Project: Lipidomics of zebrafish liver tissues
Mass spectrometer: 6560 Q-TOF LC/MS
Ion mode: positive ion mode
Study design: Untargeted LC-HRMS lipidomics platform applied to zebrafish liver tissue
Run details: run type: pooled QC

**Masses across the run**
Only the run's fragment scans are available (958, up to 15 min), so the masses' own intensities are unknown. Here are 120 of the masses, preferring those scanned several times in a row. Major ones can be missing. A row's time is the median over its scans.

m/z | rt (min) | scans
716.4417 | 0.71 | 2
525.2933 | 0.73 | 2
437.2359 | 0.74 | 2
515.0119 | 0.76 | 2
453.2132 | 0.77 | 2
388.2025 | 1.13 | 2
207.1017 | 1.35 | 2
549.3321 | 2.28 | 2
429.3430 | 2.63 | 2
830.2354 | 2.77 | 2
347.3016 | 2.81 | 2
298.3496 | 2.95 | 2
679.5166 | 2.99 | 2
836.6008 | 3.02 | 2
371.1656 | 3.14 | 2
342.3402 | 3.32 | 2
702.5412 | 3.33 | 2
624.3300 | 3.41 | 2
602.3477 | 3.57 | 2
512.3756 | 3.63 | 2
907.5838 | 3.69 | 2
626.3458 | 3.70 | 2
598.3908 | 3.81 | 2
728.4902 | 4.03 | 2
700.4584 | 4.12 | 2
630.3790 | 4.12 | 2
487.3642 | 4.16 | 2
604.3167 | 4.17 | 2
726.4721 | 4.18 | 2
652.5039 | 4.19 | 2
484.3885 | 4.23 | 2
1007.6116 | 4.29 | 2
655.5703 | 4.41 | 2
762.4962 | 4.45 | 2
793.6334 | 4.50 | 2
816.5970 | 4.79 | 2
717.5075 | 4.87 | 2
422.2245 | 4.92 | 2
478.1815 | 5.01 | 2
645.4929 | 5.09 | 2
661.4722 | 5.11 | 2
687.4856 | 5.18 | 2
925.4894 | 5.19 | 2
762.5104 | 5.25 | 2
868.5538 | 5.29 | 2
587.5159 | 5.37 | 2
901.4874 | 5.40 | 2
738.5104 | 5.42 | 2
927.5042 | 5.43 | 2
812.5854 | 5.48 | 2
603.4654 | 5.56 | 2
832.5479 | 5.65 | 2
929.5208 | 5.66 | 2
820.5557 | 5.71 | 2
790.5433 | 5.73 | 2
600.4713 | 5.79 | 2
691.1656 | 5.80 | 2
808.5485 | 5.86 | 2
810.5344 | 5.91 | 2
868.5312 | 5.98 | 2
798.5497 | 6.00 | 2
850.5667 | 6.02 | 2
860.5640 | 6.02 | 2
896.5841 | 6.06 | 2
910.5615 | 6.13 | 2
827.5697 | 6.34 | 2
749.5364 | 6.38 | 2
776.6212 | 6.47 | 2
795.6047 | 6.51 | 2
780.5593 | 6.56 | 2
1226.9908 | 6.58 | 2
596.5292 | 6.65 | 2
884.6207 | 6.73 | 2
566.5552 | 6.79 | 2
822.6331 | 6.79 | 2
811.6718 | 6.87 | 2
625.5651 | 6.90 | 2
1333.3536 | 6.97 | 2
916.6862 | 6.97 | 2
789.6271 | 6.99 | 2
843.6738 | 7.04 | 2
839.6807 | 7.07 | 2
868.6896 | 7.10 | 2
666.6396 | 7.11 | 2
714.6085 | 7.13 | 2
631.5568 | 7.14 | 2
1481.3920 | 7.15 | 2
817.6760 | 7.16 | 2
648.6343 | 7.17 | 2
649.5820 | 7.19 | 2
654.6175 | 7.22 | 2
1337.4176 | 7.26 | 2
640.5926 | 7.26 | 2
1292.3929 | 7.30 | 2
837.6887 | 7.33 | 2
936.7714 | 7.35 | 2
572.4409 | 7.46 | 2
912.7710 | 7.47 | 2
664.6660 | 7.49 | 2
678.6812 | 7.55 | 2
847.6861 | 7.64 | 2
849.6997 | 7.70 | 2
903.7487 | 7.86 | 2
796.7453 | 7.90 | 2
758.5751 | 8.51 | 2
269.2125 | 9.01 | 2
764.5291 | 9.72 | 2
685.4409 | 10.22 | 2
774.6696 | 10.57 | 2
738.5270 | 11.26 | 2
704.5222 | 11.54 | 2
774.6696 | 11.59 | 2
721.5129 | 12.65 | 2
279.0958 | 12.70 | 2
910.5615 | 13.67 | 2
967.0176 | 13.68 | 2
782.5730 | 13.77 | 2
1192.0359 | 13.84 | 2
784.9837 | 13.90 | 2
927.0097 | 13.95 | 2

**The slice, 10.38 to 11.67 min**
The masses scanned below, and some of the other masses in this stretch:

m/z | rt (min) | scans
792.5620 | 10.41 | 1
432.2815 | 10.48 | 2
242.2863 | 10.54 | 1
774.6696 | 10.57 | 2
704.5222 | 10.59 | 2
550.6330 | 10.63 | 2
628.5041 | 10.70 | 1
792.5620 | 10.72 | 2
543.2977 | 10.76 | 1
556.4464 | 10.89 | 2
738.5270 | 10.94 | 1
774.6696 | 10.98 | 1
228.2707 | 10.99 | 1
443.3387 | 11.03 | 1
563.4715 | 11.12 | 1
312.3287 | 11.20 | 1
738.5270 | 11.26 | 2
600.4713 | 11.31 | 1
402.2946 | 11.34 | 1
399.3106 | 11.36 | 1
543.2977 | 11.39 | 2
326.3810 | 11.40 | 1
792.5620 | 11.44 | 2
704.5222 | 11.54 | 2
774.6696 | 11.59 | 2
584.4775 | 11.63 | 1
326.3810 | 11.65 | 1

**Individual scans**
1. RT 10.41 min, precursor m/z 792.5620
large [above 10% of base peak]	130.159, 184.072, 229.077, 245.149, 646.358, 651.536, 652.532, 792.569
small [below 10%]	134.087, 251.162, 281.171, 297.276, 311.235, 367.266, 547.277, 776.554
Ion formula C45H79NO8P+; adduct and structure open. (p = 0.99). Class: Glycerophospholipids.
Assigned peaks:
- 652.532 C42H70NO4+
- 651.536 C43H71O4+
- 297.276 C19H37O2+
- 184.072 C5H15NO4P+
- 130.159 C8H20N+

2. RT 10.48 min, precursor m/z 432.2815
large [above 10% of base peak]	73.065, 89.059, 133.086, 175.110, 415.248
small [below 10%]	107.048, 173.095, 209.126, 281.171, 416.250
Ion formula probably C18H42NO10+. This spectrum alone may not be enough to confirm it. (p = 0.57).
Possible structures for C18H38O10 [M+NH4]+ (probability):
- Nonaethylene glycol, OCCOCCOCCOCCOCCOCCOCCOCCOCCO 0.41
- something else 0.59
Assigned peaks:
- 416.250 C17H38NO10+ loss of CH4
- 175.110 C12H15O+
- 133.086 C6H13O3+
- 107.048 C7H7O+
- 73.065 C4H9O+

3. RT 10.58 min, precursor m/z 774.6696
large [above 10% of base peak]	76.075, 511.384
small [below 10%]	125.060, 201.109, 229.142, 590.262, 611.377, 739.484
By mass alone: 125.060 C7H9O2+, 76.075 C3H10NO+.

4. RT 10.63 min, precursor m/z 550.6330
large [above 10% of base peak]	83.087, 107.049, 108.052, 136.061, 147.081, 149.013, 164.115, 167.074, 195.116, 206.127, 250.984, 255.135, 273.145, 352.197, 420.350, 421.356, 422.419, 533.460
Ion formula probably C38H80N+.

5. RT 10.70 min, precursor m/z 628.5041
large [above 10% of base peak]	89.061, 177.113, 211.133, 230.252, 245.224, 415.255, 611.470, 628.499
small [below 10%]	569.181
Tentatively CCCCCCCCCCCCCCOCCOCCOCCOCCOCCOCCOCCOCCOCCO or a related isomer (C32H66O10, [M+NH4]+). (p = 0.53).
Assigned peaks:
- 628.499 C32H70NO10+ (precursor)
- 611.470 C32H67O10+ loss of NH3
- 415.255 C18H39O10+
- 211.133 C12H19O3+
- 177.113 C8H17O4+

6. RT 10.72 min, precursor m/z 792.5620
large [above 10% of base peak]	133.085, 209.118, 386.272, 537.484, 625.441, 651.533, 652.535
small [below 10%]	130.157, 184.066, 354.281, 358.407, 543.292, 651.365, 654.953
phosphatidylethanolamine; PE 40:6; C45H78NO8P; [M+H]+.
Assigned peaks:
- 651.533 C43H71O4+
- 537.484 C34H65O4+
- 354.281 C24H36NO+
- 209.118 C12H17O3+

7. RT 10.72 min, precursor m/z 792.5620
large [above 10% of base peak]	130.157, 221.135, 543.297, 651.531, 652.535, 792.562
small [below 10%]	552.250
[M+H]+ of PE 40:6, C45H78NO8P (rule-based lipid annotation).
Assigned peaks:
- 543.297 C27H46NO8P+•

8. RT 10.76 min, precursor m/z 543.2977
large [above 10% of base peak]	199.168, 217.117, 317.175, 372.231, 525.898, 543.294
Ion formula C29H44NaO8+; adduct and structure open. Another ion of the same compound would help confirm this.

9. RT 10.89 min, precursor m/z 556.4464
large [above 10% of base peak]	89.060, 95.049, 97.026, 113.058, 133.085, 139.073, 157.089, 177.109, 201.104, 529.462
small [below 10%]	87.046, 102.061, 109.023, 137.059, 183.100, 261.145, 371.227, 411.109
Ion formula C28H62NO9+; adduct and structure open. (p = 0.95). Class: Organooxygen compounds.
Assigned peaks:
- 157.089 C11H11N+•
- 137.059 C8H9O2+
- 95.049 C6H7O+
- 89.060 C4H9O2+

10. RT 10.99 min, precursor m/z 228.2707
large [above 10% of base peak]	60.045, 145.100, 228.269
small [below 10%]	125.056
Ion formula probably C15H34N+.

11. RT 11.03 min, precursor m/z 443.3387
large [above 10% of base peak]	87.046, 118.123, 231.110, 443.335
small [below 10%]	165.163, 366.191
Ion formula probably C23H48NaO6+. Another ion of the same compound would help confirm this.

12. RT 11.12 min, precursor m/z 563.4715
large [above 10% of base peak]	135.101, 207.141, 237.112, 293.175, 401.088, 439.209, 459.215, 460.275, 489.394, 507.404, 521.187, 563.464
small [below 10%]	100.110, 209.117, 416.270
Tentative formulas, best first: C35H63O5+, score 0.33. Mass differences fit C4H8 to 507.404. By mass alone: 135.101 C6H15O3+.

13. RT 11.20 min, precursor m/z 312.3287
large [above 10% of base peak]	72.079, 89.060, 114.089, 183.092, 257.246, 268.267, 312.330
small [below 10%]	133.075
By mass alone: 89.060 C4H9O2+. Commonly read as 89.060 (polyethylene glycol unit), though other structures fit.

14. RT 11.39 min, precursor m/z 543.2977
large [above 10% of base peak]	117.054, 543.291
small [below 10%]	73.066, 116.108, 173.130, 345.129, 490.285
Ion formula probably C29H44NaO8+. Another ion of the same compound would help confirm this.

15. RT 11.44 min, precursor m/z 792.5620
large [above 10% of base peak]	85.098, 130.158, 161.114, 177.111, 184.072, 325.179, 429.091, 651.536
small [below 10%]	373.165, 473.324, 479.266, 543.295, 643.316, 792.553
Ion formula C45H79NO8P+; adduct and structure open. (p = 0.98). Class: Glycerophospholipids.
Assigned peaks:
- 792.553 C45H79NO8P+ (precursor)
- 651.536 C43H71O4+
- 184.072 C5H15NO4P+
- 130.158 C8H20N+

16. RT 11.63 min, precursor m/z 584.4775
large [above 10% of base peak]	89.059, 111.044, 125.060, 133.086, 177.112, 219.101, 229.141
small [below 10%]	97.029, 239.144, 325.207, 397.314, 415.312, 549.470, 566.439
Likely formula C30H62O9 ([M+NH4]+, ion C30H66NO9+). (p = 0.74).
Possible structures for C30H62O9 [M+NH4]+ (probability):
- CCCCCCCCCCCCCCOCCOCCOCCOCCOCCOCCOCCOCCO 0.38
- something else 0.62
Assigned peaks:
- 239.144 C17H19O+
- 219.101 C13H15O3+
- 177.112 C8H17O4+
- 133.086 C6H13O3+
- 125.060 C7H9O2+
- 111.044 C6H7O2+
- 97.029 C5H5O2+
- 89.059 C4H9O2+

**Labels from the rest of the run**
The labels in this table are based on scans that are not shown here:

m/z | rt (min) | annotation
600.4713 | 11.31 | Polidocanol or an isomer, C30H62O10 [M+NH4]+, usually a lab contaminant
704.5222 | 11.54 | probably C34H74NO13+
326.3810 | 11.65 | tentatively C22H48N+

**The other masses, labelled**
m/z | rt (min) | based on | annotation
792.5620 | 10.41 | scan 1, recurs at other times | C45H79NO8P+ (perhaps background, or a peak's tail)
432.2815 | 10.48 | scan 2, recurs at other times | tentatively C18H42NO10+ (perhaps background, or a peak's tail)
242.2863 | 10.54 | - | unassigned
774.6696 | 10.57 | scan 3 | unassigned
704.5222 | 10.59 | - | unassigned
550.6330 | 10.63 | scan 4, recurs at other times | tentatively C38H80N+ (perhaps background, or a peak's tail)
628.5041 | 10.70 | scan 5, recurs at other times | tentatively CCCCCCCCCCCCCCOCCOCCOCCOCCOCCOCCOCCOCCOCCO or an isomer, C32H66O10 [M+NH4]+, usually a lab contaminant (perhaps background, or a peak's tail)
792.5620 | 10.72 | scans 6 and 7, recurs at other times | PE 40:6, C45H78NO8P [M+H]+ (perhaps background, or a peak's tail)
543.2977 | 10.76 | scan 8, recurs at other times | probably C29H44NaO8+ (perhaps background, or a peak's tail)
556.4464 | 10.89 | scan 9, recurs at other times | C28H62NO9+ (perhaps background, or a peak's tail)
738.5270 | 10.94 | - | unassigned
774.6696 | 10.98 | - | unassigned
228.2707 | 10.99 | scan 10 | tentatively C15H34N+
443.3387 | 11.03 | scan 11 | tentatively C23H48NaO6+
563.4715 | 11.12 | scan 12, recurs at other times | unassigned (perhaps background, or a peak's tail)
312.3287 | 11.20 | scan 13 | unassigned
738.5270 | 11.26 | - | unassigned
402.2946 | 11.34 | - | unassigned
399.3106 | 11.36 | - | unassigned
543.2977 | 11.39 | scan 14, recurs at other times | tentatively C29H44NaO8+ (perhaps background, or a peak's tail)
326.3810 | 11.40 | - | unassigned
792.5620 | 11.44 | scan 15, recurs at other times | C45H79NO8P+ (perhaps background, or a peak's tail)
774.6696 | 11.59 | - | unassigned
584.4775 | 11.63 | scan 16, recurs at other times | probably C30H62O9 [M+NH4]+ (perhaps background, or a peak's tail)